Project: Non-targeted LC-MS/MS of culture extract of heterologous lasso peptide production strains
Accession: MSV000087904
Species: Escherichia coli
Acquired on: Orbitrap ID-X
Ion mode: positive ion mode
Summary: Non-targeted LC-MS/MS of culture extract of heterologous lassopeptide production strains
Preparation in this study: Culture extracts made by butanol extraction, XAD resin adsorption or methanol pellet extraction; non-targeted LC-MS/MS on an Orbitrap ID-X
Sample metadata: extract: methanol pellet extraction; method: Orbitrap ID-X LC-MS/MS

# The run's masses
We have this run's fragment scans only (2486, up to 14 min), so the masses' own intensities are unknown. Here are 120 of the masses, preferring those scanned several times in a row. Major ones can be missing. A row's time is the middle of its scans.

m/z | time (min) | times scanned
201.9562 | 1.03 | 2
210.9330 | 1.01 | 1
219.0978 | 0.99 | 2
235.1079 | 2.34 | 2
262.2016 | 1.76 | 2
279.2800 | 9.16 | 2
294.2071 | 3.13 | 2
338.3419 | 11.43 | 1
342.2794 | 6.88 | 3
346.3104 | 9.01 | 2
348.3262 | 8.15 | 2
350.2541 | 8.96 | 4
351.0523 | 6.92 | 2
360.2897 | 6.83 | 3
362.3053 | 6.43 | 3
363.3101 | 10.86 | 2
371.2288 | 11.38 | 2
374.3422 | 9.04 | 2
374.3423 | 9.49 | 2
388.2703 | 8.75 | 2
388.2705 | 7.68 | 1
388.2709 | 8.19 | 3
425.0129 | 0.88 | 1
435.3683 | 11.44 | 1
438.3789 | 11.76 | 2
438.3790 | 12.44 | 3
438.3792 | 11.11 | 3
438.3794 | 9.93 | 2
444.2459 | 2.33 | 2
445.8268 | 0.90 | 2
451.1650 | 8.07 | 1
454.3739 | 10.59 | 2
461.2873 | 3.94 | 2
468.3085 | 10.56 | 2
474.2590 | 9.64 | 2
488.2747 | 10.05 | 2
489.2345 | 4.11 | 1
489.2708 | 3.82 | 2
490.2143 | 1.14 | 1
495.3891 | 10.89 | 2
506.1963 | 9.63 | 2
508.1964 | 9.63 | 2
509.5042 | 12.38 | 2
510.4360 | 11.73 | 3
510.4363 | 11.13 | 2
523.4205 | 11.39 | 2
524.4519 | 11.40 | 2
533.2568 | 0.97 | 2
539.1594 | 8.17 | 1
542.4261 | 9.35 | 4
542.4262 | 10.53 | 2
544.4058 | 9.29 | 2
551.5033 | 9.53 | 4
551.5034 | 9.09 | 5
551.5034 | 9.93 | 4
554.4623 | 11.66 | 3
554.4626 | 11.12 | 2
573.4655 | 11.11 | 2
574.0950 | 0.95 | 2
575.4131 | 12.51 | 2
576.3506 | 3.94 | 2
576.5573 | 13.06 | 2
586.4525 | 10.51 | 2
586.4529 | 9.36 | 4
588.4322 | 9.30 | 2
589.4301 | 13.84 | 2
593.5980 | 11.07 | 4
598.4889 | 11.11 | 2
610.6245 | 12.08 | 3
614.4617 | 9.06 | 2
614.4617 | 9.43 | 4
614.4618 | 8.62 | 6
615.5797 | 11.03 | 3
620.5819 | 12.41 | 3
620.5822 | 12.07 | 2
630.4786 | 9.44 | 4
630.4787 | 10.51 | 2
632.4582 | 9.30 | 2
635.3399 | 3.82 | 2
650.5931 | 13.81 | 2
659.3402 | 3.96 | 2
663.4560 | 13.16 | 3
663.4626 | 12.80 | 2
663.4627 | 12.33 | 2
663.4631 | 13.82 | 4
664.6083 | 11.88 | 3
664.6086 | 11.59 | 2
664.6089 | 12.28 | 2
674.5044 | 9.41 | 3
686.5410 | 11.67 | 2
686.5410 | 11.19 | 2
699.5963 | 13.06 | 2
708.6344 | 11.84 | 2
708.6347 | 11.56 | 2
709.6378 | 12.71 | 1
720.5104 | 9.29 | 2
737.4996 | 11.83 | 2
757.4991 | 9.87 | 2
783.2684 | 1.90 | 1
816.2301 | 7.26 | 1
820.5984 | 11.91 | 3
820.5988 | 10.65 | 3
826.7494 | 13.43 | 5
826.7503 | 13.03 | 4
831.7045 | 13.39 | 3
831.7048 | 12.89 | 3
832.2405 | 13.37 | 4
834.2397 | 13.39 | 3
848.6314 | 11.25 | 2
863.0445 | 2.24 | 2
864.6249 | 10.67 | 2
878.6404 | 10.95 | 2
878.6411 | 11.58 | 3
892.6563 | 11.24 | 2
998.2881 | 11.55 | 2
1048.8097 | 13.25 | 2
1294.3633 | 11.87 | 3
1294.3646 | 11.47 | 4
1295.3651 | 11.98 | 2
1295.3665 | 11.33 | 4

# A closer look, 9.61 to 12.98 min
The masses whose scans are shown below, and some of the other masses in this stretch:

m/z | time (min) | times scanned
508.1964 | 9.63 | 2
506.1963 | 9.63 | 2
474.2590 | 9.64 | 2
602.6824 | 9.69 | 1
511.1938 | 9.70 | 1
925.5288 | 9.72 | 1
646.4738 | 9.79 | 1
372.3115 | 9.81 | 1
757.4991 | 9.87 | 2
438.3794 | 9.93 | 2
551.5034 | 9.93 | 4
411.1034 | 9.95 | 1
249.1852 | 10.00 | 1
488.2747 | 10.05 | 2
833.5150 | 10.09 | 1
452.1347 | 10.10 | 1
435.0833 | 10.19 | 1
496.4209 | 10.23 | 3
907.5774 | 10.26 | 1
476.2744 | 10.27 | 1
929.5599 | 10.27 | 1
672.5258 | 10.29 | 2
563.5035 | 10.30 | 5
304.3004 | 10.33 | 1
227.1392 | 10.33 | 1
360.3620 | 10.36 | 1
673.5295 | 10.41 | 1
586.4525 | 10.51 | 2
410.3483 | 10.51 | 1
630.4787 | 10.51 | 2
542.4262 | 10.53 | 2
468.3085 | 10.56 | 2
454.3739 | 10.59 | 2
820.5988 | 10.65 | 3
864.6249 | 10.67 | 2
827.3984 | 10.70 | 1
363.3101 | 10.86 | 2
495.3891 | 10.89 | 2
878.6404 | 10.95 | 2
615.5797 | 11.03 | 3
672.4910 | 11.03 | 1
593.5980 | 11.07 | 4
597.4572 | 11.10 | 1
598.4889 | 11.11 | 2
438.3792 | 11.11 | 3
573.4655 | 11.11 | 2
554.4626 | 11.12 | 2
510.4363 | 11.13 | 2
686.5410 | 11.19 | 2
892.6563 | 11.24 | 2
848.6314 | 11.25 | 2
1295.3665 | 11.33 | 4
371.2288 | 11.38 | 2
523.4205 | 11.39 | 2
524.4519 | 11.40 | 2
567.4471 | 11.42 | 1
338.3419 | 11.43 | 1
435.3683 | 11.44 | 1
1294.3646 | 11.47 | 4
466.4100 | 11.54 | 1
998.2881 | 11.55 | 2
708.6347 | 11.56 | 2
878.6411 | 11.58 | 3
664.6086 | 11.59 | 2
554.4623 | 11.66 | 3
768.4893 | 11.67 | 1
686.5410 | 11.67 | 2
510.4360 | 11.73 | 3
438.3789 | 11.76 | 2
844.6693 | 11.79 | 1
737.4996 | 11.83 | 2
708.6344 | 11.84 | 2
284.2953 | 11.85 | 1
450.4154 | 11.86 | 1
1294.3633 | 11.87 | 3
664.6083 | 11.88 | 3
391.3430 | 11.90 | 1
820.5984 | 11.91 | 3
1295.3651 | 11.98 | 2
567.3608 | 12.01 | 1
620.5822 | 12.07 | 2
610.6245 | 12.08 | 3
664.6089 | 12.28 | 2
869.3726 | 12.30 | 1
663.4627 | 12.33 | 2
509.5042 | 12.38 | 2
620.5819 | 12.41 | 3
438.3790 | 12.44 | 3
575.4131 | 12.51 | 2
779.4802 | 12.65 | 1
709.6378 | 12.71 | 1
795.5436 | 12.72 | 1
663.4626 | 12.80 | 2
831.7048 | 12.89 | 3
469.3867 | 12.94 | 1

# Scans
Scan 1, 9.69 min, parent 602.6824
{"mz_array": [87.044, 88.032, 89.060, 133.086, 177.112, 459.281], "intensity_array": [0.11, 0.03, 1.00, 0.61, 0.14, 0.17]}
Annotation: By mass alone: 89.060 C4H9O2+, 87.044 C4H7O2+.

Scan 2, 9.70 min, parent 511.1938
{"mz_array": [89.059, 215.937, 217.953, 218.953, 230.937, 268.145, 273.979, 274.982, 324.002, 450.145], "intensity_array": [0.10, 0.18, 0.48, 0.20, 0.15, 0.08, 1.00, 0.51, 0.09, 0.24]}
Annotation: By mass alone: 89.059 C4H9O2+.

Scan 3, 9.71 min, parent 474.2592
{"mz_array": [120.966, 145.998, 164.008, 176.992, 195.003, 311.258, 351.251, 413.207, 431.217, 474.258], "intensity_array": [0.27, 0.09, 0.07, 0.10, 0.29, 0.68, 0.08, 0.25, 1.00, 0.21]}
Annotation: The ion is C21H42NNaO7P+. Confidence 1.00.
Assigned peaks:
  m/z 145.998 C2H6NNaO3P+
  m/z 164.008 C2H8NNaO4P+
  m/z 176.992 C3H7NaO5P+
  m/z 195.003 C3H9NaO6P+
  m/z 311.258 C19H35O3+
  m/z 351.251 C19H36NaO4+
  m/z 413.207 C19H35NaO6P+ (C2H7NO lost)
  m/z 431.217 C19H37NaO7P+ (C2H5N lost)
  m/z 474.258 C21H42NNaO7P+ precursor

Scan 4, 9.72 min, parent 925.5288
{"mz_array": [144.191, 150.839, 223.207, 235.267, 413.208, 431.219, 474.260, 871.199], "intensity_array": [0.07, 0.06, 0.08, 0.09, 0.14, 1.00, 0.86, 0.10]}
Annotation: The ion is C42H84N2NaO14P2+. Confidence 0.98.

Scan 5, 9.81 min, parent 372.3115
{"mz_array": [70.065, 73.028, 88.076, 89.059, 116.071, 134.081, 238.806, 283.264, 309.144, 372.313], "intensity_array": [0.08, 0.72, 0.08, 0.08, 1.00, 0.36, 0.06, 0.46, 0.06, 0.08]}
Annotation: The ion is C21H42NO4+. Confidence 1.00.
Assigned peaks:
  m/z 70.065 C4H8N+
  m/z 73.028 C3H5O2+
  m/z 88.076 C4H10NO+
  m/z 116.071 C5H10NO2+
  m/z 134.081 C5H12NO3+
  m/z 372.313 C21H42NO4+ precursor

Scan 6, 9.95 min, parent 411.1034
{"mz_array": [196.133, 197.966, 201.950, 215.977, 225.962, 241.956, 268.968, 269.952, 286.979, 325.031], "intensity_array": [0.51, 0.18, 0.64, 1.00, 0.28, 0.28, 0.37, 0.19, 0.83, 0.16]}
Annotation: No annotation.

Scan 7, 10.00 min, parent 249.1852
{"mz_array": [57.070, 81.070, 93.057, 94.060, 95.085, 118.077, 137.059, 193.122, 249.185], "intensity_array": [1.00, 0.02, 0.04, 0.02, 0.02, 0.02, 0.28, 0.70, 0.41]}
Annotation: The ion is C16H25O2+. Confidence 1.00.
Assigned peaks:
  m/z 57.070 C4H9+
  m/z 137.059 C8H9O2+
  m/z 193.122 C12H17O2+ (C4H8 lost)
  m/z 249.185 C16H25O2+ precursor

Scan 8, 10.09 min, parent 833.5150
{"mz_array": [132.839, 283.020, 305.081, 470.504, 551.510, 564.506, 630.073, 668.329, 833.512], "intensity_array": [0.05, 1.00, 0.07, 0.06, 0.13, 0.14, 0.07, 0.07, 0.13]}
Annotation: C41H79NaO13P+; most likely C41H79O13P as [M+Na]+. No structure assigned. Confidence 0.74.
Assigned peaks:
  m/z 305.081 C19H13O4+
  m/z 833.512 C41H79NaO13P+ precursor

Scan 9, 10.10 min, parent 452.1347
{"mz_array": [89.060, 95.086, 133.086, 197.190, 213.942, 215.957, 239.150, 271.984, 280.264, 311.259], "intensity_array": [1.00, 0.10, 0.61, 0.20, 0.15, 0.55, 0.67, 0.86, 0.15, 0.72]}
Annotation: By mass alone: 95.086 C7H11+, 89.060 C4H9O2+.

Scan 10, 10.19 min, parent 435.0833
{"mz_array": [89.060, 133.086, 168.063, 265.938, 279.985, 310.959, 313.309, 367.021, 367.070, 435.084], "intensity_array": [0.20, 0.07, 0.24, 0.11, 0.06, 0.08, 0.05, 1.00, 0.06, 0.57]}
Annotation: By mass alone: 89.060 C4H9O2+.

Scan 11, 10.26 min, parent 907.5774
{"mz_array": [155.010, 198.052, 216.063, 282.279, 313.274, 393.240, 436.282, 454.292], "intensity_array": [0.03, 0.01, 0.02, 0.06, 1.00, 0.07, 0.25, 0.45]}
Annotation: The ion is C42H89N2O14P2+. Confidence 0.99. Class: Glycerophospholipids.
Assigned peaks:
  m/z 282.279 C18H36NO+
  m/z 313.274 C19H37O3+
  m/z 393.240 C19H38O6P+
  m/z 436.282 C21H43NO6P+
  m/z 454.292 C21H45NO7P+

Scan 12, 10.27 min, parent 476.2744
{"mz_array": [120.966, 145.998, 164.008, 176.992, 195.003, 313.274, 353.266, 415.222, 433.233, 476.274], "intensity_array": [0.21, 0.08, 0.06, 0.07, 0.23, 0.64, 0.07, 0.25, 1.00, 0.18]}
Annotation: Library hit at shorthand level: LPE 16:0 | C21H44NO7P | [M+Na]+.
Assigned peaks:
  m/z 145.998 C2H6NNaO3P+
  m/z 164.008 C2H8NNaO4P+
  m/z 176.992 C3H7NaO5P+
  m/z 195.003 C3H9NaO6P+
  m/z 313.274 C19H37O3+
  m/z 353.266 C19H38NaO4+
  m/z 415.222 C19H37NaO6P+ (C2H7NO lost)
  m/z 433.233 C19H39NaO7P+ (C2H5N lost)
  m/z 476.274 C21H44NNaO7P+ precursor

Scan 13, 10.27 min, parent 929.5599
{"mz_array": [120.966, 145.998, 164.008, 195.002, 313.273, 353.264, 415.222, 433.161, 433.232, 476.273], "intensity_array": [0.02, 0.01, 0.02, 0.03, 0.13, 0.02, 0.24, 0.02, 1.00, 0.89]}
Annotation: Appears at about the same time as scan 12, and the two masses fit one molecule, C21H44NO7P, as [M+Na]+ there and [2M+Na]+ here. So this ion is probably C42H88N2NaO14P2+.
Assigned peaks:
  m/z 476.273 C21H44NNaO7P+

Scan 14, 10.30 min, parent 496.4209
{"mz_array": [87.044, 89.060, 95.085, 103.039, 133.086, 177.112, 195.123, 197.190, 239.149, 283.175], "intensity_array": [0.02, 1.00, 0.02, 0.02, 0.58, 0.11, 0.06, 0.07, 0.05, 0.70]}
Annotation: C26H58NO7+; most likely C26H54O7 as [M+NH4]+. No structure assigned. Confidence 0.92. Class: Organooxygen compounds.
Assigned peaks:
  m/z 195.123 C8H19O5+
  m/z 197.190 C13H25O+
  m/z 239.149 C10H23O6+
  m/z 283.175 C12H27O7+

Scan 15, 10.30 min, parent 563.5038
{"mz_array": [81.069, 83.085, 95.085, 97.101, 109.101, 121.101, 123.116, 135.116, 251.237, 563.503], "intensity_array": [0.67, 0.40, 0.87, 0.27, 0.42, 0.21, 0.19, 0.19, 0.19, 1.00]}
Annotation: The ion is C36H67O4+. Confidence 0.99. Class: Glycerolipids.
Assigned peaks:
  m/z 81.069 C6H9+
  m/z 83.085 C6H11+
  m/z 95.085 C7H11+
  m/z 97.101 C7H13+
  m/z 109.101 C8H13+
  m/z 121.101 C9H13+
  m/z 123.116 C9H15+
  m/z 135.116 C10H15+
  m/z 251.237 C17H31O+
  m/z 563.503 C36H67O4+ precursor

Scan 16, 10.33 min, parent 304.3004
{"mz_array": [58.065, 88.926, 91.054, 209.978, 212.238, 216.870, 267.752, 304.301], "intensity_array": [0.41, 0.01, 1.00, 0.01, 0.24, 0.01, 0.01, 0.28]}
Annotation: The ion is C21H38N+. Confidence 1.00. Class: Benzene and substituted derivatives.
Assigned peaks:
  m/z 58.065 C3H8N+
  m/z 91.054 C7H7+
  m/z 212.238 C14H30N+ (C7H8 lost)
  m/z 304.301 C21H38N+ precursor

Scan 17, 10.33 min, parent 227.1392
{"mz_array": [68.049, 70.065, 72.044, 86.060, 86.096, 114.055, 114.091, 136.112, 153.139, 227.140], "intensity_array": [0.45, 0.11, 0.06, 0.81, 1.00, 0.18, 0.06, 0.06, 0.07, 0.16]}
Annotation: [M+H]+ of C11H18N2O3. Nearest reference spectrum cyclo(L-Leu-L-4-Hyp), CC(C)CC1NC(=O)C2CC(O)CN2C1=O; the fit is partial, so an isomer is as likely.
Assigned peaks:
  m/z 68.049 C4H6N+
  m/z 70.065 C4H8N+
  m/z 72.044 C3H6NO+
  m/z 86.060 C4H8NO+
  m/z 86.096 C5H12N+
  m/z 114.055 C5H8NO2+
  m/z 114.091 C6H12NO+
  m/z 136.112 C9H14N+ (C2H5NO3 lost)
  m/z 153.139 C9H17N2+ (C2H2O3 lost)
  m/z 227.140 C11H19N2O3+ precursor

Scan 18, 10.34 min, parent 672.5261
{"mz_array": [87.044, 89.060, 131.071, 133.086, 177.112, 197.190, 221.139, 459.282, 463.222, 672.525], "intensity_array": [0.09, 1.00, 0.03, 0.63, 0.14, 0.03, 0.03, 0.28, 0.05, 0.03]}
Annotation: C34H74NO11+; most likely C34H70O11 as [M+NH4]+. No structure assigned. Confidence 0.93. Class: Organooxygen compounds.
Chance of each structure for C34H70O11 [M+NH4]+:
  CCCCCCCCCCCCCCOCCOCCOCCOCCOCCOCCOCCOCCOCCOCCO, p=0.28
  CCCCCCCCCCCCC(C)OCCOCCOCCOCCOCCOCCOCCOCCOCCOCCO (in silico), p=0.05
  not listed, p=0.67
Assigned peaks:
  m/z 87.044 C4H7O2+
  m/z 89.060 C4H9O2+
  m/z 177.112 C8H17O4+
  m/z 672.525 C34H74NO11+ precursor

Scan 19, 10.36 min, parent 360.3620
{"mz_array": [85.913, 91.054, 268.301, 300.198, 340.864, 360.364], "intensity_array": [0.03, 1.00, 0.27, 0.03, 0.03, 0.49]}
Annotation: The ion is C25H46N+. Confidence 0.98. Class: Benzene and substituted derivatives.
Assigned peaks:
  m/z 91.054 C7H7+
  m/z 360.364 C25H46N+ precursor

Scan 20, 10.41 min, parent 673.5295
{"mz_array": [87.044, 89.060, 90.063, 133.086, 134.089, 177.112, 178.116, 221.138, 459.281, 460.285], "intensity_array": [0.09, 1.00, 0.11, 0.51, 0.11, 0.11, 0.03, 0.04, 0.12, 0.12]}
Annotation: C34H74NO11+; most likely C34H70O11 as [M+NH4]+. No structure assigned. Confidence 0.83. Class: Organooxygen compounds. The selected precursor is its M+1 isotope peak.

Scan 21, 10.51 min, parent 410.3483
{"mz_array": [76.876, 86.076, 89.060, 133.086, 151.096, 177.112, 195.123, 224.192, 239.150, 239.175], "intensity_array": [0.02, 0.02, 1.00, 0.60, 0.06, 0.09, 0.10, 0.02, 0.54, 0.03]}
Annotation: C21H48NO6+; most likely C21H44O6 as [M+NH4]+. No structure assigned. Confidence 0.99.
Chance of each structure for C21H44O6 [M+NH4]+:
  2-[2-[2-[2-(2-undecoxyethoxy)ethoxy]ethoxy]ethoxy]ethanol, CCCCCCCCCCCOCCOCCOCCOCCOCCO, p=0.43
  CCCCCCCCCC(C)OCCOCCOCCOCCOCCO, p=0.19
  CCCCCCCCC(CC)OCCOCCOCCOCCOCCO, p=0.06
  not listed, p=0.32
Assigned peaks:
  m/z 151.096 C6H15O4+
  m/z 195.123 C8H19O5+

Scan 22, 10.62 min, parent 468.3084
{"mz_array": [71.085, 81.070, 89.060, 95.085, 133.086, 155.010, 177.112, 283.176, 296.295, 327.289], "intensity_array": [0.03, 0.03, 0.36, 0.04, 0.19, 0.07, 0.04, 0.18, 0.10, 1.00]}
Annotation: [M+H]+ of LPE 17:0, C22H46NO7P (rule-based lipid annotation). The spectrum gives chain length, not branching or attachment site.
Assigned peaks:
  m/z 89.060 C4H9O2+
  m/z 95.085 C7H11+
  m/z 155.010 C3H8O5P+
  m/z 177.112 C8H17O4+
  m/z 296.295 C19H38NO+
  m/z 327.289 C20H39O3+

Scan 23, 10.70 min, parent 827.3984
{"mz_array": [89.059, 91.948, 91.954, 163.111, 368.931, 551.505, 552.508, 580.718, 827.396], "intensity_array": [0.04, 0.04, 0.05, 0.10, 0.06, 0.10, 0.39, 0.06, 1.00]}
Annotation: By mass alone: 163.111 C11H15O+, 89.059 C4H9O2+.

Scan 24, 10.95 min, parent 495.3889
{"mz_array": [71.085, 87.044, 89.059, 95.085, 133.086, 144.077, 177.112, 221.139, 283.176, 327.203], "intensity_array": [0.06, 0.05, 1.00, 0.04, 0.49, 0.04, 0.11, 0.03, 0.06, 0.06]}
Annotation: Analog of Laureth-5 (CCCCCCCCCCCCOCCOCCOCCOCCOCCO); mass difference +88.0524, +C4H8O2. Ion C26H55O8+, neutral C26H54O8. The formula is firmer than the structure.
Assigned peaks:
  m/z 71.085 C5H11+
  m/z 87.044 C4H7O2+
  m/z 89.059 C4H9O2+
  m/z 177.112 C8H17O4+

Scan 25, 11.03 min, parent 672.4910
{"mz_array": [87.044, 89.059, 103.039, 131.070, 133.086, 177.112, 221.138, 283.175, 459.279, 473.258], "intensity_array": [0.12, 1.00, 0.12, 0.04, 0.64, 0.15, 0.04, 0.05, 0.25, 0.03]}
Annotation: C33H70NO12+; most likely C33H66O12 as [M+NH4]+. No structure assigned. Confidence 0.98.
Chance of each structure for C33H66O12 [M+NH4]+:
  CCCCCCCCCCCCC(=O)OCCOCCOCCOCCOCCOCCOCCOCCOCCOCCO (in silico), p=0.09
  CCCCCCCCCCCCCOC(=O)COCCOCCOCCOCCOCCOCCOCCOCCOCCO (in silico), p=0.04
  not listed, p=0.87
Assigned peaks:
  m/z 87.044 C4H7O2+
  m/z 89.059 C4H9O2+
  m/z 103.039 C4H7O3+
  m/z 131.070 C6H11O3+
  m/z 177.112 C8H17O4+
  m/z 283.175 C12H27O7+
  m/z 459.279 C20H43O11+

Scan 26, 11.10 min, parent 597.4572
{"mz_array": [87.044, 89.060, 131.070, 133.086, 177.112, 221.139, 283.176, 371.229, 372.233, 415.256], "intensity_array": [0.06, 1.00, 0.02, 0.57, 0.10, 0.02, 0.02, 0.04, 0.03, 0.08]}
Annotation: C31H65O10+; most likely C31H64O10 as [M+H]+. No structure assigned. Confidence 0.92.
Chance of each structure for C31H64O10 [M+H]+:
  CCCCCCCCCCCCCOCCOCCOCCOCCOCCOCCOCCOCCOCCO, p=0.15
  not listed, p=0.85
Assigned peaks:
  m/z 87.044 C4H7O2+
  m/z 89.060 C4H9O2+
  m/z 177.112 C8H17O4+

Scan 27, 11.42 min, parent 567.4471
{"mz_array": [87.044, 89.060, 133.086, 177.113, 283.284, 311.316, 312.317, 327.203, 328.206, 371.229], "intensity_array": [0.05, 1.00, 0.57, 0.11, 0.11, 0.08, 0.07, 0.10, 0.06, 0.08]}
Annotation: The ion is C30H63O9+. This ion alone may not settle the call. Confidence 0.92.
Assigned peaks:
  m/z 87.044 C4H7O2+
  m/z 89.060 C4H9O2+
  m/z 177.113 C8H17O4+

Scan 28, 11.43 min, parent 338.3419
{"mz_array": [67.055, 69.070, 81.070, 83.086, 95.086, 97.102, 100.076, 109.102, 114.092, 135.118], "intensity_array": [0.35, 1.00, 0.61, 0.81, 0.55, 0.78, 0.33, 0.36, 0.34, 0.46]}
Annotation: A weak lead: FA 22:1 amide, C22H43NO, [M+H]+. Confidence 0.57.
Assigned peaks:
  m/z 67.055 C5H7+
  m/z 69.070 C5H9+
  m/z 81.070 C6H9+
  m/z 83.086 C6H11+
  m/z 95.086 C7H11+
  m/z 97.102 C7H13+
  m/z 100.076 C5H10NO+
  m/z 109.102 C8H13+
  m/z 114.092 C6H12NO+

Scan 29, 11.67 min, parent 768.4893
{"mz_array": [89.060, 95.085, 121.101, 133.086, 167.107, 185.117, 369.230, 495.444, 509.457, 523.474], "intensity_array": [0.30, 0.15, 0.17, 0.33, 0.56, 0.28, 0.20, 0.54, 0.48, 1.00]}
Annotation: The ion is C41H70NO12+. Confidence 0.90.
Assigned peaks:
  m/z 95.085 C7H11+
  m/z 121.101 C9H13+
  m/z 167.107 C10H15O2+
  m/z 185.117 C10H17O3+
  m/z 369.230 C23H31NO3+•
  m/z 495.444 C34H57NO+•
  m/z 509.457 C32H61O4+
  m/z 523.474 C36H61NO+•

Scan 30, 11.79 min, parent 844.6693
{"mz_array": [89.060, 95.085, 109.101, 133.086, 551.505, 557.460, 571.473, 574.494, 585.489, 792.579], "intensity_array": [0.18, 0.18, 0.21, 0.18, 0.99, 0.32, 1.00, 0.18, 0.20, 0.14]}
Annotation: By mass alone: 109.101 C8H13+, 95.085 C7H11+, 89.060 C4H9O2+.

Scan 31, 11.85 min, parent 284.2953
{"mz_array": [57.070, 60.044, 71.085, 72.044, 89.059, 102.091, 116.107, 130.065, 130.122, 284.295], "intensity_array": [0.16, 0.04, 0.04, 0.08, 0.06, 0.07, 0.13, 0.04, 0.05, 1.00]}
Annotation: The ion is C18H38NO+. May be an in-source fragment. Confidence 1.00.
Assigned peaks:
  m/z 57.070 C4H9+
  m/z 60.044 C2H6NO+
  m/z 71.085 C5H11+
  m/z 72.044 C3H6NO+
  m/z 102.091 C5H12NO+
  m/z 116.107 C6H14NO+
  m/z 130.122 C7H16NO+
  m/z 284.295 C18H38NO+ precursor

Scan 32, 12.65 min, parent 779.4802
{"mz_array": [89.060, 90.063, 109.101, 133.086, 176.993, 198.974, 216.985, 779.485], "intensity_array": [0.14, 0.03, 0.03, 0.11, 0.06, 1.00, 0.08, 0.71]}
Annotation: By mass alone: 89.060 C4H9O2+.

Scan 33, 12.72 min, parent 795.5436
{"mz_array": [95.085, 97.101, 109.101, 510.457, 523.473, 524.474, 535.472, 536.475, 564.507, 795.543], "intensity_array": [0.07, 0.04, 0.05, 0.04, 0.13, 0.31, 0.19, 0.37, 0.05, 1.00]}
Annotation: Best ion formula, uncertain: C39H80NaO14+. This ion alone may not settle the call.

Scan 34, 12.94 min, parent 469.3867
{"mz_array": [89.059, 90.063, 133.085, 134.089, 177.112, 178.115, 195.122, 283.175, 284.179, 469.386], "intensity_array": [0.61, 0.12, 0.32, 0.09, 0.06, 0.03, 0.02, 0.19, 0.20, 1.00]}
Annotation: C26H54NaO5+; most likely C26H54O5 as [M+Na]+. No structure assigned. Confidence 0.91. Class: Glycerolipids. This ion alone may not settle the call.
Assigned peaks:
  m/z 195.122 C8H19O5+
  m/z 469.386 C26H54NaO5+ precursor

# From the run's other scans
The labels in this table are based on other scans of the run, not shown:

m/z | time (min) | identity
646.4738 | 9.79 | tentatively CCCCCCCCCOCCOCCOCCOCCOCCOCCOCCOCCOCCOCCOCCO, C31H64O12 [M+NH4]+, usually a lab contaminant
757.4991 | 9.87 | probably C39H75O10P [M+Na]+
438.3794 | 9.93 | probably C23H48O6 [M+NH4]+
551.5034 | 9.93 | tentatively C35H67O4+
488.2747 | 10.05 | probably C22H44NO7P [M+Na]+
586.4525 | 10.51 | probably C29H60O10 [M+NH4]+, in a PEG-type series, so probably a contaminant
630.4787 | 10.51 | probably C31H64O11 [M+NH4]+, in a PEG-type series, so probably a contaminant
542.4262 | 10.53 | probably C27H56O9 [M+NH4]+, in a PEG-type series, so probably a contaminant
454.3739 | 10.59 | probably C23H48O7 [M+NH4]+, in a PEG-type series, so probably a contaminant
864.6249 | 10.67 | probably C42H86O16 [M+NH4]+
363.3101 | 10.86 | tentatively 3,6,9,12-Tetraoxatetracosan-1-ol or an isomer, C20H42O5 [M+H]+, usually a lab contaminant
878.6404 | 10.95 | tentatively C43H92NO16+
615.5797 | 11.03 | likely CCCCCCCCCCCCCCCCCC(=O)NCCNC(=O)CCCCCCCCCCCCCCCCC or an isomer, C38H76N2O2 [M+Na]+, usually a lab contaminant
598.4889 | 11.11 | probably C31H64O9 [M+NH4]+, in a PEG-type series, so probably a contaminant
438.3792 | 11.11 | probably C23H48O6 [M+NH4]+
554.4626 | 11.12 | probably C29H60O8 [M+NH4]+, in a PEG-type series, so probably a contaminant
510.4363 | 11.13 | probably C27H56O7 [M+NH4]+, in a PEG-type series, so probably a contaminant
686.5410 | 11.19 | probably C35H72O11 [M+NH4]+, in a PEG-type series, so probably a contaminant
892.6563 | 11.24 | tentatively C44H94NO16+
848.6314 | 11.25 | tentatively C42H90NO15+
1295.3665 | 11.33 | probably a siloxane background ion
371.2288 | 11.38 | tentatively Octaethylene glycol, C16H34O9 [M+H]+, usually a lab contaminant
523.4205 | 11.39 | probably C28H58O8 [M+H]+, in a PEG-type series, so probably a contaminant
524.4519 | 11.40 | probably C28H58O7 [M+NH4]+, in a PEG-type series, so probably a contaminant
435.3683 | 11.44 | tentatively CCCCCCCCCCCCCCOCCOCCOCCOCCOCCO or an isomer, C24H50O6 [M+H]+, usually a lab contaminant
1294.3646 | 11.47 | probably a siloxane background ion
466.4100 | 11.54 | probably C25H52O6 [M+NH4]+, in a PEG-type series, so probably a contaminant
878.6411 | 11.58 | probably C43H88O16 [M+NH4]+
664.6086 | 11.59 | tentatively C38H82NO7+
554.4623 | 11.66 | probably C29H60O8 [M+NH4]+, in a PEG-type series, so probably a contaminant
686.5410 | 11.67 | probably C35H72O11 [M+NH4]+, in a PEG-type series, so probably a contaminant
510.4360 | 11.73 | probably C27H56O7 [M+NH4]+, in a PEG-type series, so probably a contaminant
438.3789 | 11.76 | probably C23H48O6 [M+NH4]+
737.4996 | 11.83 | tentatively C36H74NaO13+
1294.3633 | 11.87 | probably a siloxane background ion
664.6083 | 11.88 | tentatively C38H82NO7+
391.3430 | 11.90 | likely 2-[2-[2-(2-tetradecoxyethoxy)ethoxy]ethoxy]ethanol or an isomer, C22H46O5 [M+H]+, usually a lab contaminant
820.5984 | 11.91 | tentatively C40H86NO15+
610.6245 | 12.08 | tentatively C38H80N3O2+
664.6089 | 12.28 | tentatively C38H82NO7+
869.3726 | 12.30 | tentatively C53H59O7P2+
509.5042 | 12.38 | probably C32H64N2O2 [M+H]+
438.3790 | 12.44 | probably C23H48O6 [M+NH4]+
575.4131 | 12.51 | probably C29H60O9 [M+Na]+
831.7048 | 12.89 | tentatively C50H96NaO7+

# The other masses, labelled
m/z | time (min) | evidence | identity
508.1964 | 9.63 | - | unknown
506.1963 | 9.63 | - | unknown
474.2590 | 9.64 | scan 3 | C21H42NNaO7P+
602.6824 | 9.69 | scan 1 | unknown
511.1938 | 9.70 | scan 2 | unknown
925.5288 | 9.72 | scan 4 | C42H84N2NaO14P2+
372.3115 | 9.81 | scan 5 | C21H42NO4+
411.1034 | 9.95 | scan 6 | unknown
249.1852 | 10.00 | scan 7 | C16H25O2+
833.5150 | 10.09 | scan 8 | probably C41H79O13P [M+Na]+
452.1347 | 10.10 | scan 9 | unknown
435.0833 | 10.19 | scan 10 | unknown
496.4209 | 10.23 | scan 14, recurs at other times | probably C26H54O7 [M+NH4]+ (perhaps background, or a peak's tail)
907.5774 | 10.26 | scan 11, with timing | probably [2M+H]+ of the molecule that gives 476.2744 (putatively LPE 16:0)
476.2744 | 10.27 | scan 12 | putatively LPE 16:0, C21H44NO7P [M+Na]+
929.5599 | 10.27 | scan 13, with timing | probably [2M+Na]+ of the molecule that gives 476.2744 (putatively LPE 16:0)
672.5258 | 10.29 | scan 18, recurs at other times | probably C34H70O11 [M+NH4]+ (perhaps background, or a peak's tail)
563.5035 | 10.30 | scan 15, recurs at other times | C36H67O4+ (perhaps background, or a peak's tail)
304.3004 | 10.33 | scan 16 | C21H38N+
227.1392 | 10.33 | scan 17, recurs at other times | tentatively cyclo(L-Leu-L-4-Hyp) or an isomer, C11H18N2O3 [M+H]+ (perhaps background, or a peak's tail)
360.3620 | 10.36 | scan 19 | C25H46N+
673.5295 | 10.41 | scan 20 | perhaps an isotope peak of C34H74NO11+
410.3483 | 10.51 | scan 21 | probably C21H44O6 [M+NH4]+, in a PEG-type series, so probably a contaminant
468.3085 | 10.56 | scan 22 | LPE 17:0, C22H46NO7P [M+H]+
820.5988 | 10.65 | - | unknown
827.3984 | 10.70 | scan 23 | unknown
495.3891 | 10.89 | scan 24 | C26H55O8+
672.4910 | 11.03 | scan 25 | probably C33H66O12 [M+NH4]+, in a PEG-type series, so probably a contaminant
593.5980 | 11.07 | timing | probably [M+H]+ of the molecule that gives 615.5797 (C38H76N2O2), usually a lab contaminant
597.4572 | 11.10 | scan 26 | probably C31H64O10 [M+H]+, in a PEG-type series, so probably a contaminant
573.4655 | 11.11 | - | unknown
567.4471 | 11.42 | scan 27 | probably C30H63O9+, in a PEG-type series, so probably a contaminant
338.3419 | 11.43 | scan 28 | tentatively FA 22:1 amide, C22H43NO [M+H]+, usually a lab contaminant
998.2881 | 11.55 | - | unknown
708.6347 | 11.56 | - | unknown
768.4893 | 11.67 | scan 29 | C41H70NO12+
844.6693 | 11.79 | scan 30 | unknown
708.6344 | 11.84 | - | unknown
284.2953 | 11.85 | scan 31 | C18H38NO+
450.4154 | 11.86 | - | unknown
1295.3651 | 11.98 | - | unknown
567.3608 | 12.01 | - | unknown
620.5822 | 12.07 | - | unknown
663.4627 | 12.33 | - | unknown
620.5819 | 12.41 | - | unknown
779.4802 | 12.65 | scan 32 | unknown
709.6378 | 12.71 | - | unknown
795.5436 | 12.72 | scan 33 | tentatively C39H80NaO14+
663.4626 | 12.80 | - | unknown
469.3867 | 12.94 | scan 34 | probably C26H54O5 [M+Na]+

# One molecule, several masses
- At 10.27 min, 3 masses probably come from one molecule, putatively LPE 16:0 (C21H44NO7P): 476.2744 [M+Na]+, 907.5774 [2M+H]+ and 929.5599 [2M+Na]+.
- At 11.03 min, 2 masses probably come from one molecule, likely CCCCCCCCCCCCCCCCCC(=O)NCCNC(=O)CCCCCCCCCCCCCCCCC or an isomer (C38H76N2O2), usually a lab contaminant: 615.5797 [M+Na]+ and 593.5980 [M+H]+.